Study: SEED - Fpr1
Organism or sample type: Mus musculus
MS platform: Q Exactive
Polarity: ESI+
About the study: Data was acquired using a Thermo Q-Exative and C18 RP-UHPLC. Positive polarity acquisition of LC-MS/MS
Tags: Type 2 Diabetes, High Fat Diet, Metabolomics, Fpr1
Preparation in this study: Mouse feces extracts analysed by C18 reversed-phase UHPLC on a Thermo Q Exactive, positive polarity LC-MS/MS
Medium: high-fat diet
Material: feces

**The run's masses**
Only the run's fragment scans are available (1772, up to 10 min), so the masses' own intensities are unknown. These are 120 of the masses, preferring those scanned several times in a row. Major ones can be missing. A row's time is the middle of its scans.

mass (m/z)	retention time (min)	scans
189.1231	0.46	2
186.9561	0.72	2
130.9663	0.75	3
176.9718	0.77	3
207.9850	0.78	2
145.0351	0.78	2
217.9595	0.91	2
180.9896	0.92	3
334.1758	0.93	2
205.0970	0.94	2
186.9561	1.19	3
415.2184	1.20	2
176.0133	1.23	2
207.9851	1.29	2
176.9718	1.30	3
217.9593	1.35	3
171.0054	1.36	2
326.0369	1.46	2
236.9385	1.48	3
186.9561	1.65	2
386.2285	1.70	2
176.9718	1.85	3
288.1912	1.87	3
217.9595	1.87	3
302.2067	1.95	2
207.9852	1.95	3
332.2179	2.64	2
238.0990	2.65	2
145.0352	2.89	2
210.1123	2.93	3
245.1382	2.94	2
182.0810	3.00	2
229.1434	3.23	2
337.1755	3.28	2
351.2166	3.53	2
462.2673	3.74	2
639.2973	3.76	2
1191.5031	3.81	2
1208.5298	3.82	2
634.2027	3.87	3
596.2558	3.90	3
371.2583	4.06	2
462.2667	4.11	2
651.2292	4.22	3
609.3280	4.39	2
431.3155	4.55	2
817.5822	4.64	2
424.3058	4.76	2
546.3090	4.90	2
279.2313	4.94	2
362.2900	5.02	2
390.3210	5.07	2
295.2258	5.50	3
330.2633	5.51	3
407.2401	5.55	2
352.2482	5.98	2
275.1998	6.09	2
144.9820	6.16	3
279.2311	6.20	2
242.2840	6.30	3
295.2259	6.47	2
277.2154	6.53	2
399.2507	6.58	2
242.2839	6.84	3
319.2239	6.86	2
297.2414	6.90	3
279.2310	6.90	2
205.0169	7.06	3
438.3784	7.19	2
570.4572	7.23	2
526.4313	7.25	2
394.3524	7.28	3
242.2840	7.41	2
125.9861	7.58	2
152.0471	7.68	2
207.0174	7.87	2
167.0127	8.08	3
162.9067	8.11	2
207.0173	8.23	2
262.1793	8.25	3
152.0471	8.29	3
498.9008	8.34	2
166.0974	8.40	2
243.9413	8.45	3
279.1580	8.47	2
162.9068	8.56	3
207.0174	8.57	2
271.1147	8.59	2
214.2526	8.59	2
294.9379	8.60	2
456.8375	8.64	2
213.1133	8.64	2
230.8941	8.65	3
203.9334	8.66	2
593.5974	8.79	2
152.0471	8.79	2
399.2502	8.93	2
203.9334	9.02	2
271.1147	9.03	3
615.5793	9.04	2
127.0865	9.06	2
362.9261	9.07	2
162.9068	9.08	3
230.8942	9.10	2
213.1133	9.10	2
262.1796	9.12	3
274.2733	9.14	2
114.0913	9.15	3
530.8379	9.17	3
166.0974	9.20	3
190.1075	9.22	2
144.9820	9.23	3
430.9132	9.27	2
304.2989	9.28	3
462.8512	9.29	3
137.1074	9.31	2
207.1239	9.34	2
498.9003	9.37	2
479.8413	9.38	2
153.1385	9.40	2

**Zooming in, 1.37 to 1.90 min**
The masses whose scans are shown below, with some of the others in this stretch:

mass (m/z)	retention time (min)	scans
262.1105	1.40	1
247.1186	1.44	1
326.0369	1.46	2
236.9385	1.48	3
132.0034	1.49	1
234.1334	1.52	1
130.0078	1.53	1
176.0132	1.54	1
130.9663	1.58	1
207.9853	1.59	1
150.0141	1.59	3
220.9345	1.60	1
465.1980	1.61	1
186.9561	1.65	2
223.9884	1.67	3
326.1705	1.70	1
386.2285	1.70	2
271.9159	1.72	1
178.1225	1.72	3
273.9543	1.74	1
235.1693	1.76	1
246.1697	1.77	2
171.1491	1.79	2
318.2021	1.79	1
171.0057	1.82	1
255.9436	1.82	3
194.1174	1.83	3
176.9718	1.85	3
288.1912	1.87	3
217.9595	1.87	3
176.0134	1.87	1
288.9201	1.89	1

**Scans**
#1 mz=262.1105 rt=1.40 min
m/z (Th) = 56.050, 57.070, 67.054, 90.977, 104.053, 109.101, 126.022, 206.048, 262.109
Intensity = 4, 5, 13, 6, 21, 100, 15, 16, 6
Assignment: Composition C11H20NO4S+; not identified further. Estimated probability 0.99.
Assigned peaks:
262.109 = precursor
206.048 = C7H12NO4S+
126.022 = C2H8NO3S+
109.101 = C8H13+
104.053 = C4H10NS+
67.054 = C5H7+
57.070 = C4H9+
56.050 = C3H6N+

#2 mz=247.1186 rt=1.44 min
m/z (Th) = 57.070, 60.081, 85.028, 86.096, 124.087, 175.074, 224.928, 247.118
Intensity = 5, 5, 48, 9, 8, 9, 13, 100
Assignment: Formula only (level 4): ion C12H15N4O2+; adduct uncertain.
Assigned peaks:
247.118 = precursor
175.074 = C9H9N3O+•
124.087 = C6H10N3+
85.028 = C4H5O2+
60.081 = C3H10N+
57.070 = C4H9+

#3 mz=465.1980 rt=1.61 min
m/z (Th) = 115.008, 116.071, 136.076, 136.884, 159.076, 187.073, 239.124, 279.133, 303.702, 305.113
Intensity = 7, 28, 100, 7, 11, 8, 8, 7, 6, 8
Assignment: C21H29N4O8+; most likely C21H28N4O8 as [M+H]+. No structure assigned. Estimated probability 0.96.
Assigned peaks:
305.113 = C15H17N2O5+
279.133 = C14H19N2O4+
239.124 = C8H19N2O6+
159.076 = C6H11N2O3+
136.076 = C8H10NO+
116.071 = C5H10NO2+

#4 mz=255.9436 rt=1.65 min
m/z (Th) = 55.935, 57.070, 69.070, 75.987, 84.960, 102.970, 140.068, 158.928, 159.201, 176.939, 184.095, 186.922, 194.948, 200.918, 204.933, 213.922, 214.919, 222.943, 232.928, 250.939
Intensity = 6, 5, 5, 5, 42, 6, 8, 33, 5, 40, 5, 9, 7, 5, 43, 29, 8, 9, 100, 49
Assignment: Reads as inorganic or metal-containing ion. Estimated probability 0.80.

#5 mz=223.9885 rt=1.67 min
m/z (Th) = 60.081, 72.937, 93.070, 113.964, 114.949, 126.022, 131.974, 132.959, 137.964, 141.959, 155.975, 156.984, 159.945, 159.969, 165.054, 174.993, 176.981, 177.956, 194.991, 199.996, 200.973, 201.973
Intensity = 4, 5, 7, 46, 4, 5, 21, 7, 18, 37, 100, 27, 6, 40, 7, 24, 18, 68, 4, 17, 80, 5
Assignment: Reads as inorganic or metal-containing ion. Estimated probability 0.80.

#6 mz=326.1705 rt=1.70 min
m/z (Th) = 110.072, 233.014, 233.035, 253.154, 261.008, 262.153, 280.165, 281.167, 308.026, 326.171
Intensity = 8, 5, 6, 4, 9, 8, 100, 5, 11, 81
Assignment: C15H24N3O5+; most likely C15H23N3O5 as [M+H]+. No structure assigned. Estimated probability 0.81.
Assigned peaks:
326.171 = precursor
280.165 = C14H22N3O3+
253.154 = C13H21N2O3+
110.072 = C5H8N3+

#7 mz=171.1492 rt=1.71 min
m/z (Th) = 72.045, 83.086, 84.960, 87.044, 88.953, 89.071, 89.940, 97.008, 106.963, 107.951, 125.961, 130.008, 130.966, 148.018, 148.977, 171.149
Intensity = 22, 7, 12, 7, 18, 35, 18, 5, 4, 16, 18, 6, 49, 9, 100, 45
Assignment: Ion formula probably C9H19N2O+. Much of the strong signal is not assigned to this ion.

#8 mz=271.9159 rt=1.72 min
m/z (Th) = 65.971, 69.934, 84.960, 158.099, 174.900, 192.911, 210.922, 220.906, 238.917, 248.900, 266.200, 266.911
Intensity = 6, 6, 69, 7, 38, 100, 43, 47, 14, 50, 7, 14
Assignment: Reads as inorganic or metal-containing ion. Estimated probability 0.80.

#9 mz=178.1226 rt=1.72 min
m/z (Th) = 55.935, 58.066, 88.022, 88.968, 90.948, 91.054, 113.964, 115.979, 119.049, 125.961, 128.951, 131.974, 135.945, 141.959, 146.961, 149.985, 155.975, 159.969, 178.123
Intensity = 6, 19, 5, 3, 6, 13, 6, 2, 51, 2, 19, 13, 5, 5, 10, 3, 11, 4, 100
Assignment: Composition C11H16NO+; not identified further. Estimated probability 0.99.
Assigned peaks:
178.123 = precursor
119.049 = C8H7O+
91.054 = C7H7+
58.066 = C3H8N+

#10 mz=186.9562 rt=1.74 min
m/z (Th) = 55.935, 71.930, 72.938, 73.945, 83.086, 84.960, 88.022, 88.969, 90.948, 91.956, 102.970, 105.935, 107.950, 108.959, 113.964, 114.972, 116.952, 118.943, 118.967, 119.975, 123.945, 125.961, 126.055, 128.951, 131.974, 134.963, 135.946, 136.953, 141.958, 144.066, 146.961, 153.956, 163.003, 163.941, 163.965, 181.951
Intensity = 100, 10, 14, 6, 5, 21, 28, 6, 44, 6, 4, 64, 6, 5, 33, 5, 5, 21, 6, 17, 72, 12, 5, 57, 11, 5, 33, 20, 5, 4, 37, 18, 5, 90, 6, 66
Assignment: Reads as inorganic or metal-containing ion. Estimated probability 0.80.

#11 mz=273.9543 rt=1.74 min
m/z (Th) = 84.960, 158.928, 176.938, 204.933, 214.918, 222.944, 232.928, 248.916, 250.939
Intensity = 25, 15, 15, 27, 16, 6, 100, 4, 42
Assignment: Reads as inorganic or metal-containing ion. Estimated probability 0.80.

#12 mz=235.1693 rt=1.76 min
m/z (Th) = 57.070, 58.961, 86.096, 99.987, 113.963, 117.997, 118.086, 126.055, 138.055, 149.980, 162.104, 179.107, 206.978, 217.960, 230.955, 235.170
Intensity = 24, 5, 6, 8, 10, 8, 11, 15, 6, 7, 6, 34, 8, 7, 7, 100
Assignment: Precursor loses C4H8 to 179.107. Small ions: 86.096 C5H12N+, 57.070 C4H9+. Commonly read as 86.096 (leucine or isoleucine immonium), though other structures fit. No confident formula. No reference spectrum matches.

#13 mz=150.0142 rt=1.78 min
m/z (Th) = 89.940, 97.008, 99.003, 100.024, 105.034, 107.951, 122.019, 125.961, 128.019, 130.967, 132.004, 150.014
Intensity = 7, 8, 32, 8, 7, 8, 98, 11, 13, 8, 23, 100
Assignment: Precursor loses H2O to 132.004, CO to 122.019. No confident formula. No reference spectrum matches.

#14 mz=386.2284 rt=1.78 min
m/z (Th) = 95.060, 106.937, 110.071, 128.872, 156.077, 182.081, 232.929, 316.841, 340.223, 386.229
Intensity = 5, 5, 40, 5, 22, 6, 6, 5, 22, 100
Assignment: Ion formula probably C18H32N3O6+. Estimated probability 0.62. Likely class: Carboxylic acids and derivatives.
Assigned peaks:
386.229 = precursor
340.223 = C17H30N3O4+
182.081 = C9H12NO3+
156.077 = C6H10N3O2+
110.071 = C5H8N3+
95.060 = C5H7N2+

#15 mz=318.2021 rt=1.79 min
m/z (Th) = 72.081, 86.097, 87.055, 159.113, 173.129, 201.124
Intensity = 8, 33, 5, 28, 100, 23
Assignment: C14H28N3O5+; most likely C14H27N3O5 as [M+H]+. No structure assigned. Estimated probability 0.96. Likely class: Carboxylic acids and derivatives.
Ranked candidates for C14H27N3O5 [M+H]+:
Ser-Val-Ile, CCC(C)C(NC(=O)C(NC(=O)C(N)CO)C(C)C)C(=O)O: 20%
Ser-Val-Leu, CC(C)CC(NC(=O)C(NC(=O)C(N)CO)C(C)C)C(=O)O: 15%
Ser-Leu-Val, CC(C)CC(NC(=O)C(N)CO)C(=O)NC(C(=O)O)C(C)C: 7%
none of these: 58%
Assigned peaks:
201.124 = C9H17N2O3+
173.129 = C8H17N2O2+
159.113 = C7H15N2O2+
87.055 = C3H7N2O+
86.097 = C5H12N+
72.081 = C4H10N+

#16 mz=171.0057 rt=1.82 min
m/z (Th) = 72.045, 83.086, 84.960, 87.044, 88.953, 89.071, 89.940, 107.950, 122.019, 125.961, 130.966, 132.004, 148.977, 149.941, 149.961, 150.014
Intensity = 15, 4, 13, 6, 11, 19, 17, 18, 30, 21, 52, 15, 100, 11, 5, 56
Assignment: Reads as inorganic or metal-containing ion. Estimated probability 0.80.

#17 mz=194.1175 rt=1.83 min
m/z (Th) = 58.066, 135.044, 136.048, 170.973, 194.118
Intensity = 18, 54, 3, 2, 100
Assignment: [M]+ of C11H16NO2; a weak lead is (4-carboxyphenyl)methyl-trimethylazanium, C[N+](C)(C)Cc1ccc(C(=O)O)cc1 or something close to it. Estimated probability 0.52.
Ranked candidates for C11H16NO2 [M]+:
(4-carboxyphenyl)methyl-trimethylazanium, C[N+](C)(C)Cc1ccc(C(=O)O)cc1: 35%
(3-carboxyphenyl)methyl-trimethylazanium, C[N+](C)(C)Cc1cccc(C(=O)O)c1: 6%
none of these: 59%
Assigned peaks:
194.118 = precursor
135.044 = C8H7O2+
58.066 = C3H8N+

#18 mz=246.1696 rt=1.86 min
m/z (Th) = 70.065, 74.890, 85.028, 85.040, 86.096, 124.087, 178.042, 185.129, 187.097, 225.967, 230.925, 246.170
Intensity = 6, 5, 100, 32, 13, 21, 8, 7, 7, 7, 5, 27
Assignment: Ion formula probably C12H24NO4+. Estimated probability 0.84.
Assigned peaks:
246.170 = precursor
187.097 = C9H15O4+
86.096 = C5H12N+
85.028 = C4H5O2+
70.065 = C4H8N+

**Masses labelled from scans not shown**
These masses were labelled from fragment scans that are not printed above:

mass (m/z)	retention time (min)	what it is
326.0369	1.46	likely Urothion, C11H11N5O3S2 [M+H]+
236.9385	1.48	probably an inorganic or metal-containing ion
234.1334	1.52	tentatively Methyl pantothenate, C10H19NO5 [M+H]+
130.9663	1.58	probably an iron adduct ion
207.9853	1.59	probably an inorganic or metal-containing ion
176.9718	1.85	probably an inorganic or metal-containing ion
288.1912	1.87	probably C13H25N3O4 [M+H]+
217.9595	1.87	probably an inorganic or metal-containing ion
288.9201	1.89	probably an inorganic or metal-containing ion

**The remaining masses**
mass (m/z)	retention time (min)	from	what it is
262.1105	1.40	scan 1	C11H20NO4S+
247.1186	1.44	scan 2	C12H15N4O2+
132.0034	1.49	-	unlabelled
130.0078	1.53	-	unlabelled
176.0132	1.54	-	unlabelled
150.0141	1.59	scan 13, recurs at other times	unlabelled (perhaps background, or a peak's tail)
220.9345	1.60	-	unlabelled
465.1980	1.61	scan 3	probably C21H28N4O8 [M+H]+
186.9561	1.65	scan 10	probably an inorganic or metal-containing ion
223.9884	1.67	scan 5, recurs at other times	probably an inorganic or metal-containing ion (perhaps background, or a peak's tail)
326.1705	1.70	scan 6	probably C15H23N3O5 [M+H]+
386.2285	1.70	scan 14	tentatively C18H32N3O6+
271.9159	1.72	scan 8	probably an inorganic or metal-containing ion
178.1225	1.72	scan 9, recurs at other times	C11H16NO+ (perhaps background, or a peak's tail)
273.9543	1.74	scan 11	probably an inorganic or metal-containing ion
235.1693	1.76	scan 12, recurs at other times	unlabelled (perhaps background, or a peak's tail)
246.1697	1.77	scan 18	tentatively C12H24NO4+
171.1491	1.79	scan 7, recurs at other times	tentatively C9H19N2O+ (the spectrum may be mixed) (perhaps background, or a peak's tail)
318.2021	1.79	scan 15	probably C14H27N3O5 [M+H]+
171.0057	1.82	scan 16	probably an inorganic or metal-containing ion
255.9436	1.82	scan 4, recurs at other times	probably an inorganic or metal-containing ion (perhaps background, or a peak's tail)
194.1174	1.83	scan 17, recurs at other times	tentatively (4-carboxyphenyl)methyl-trimethylazanium or an isomer, C11H16NO2 [M]+, usually a lab contaminant (perhaps background, or a peak's tail)
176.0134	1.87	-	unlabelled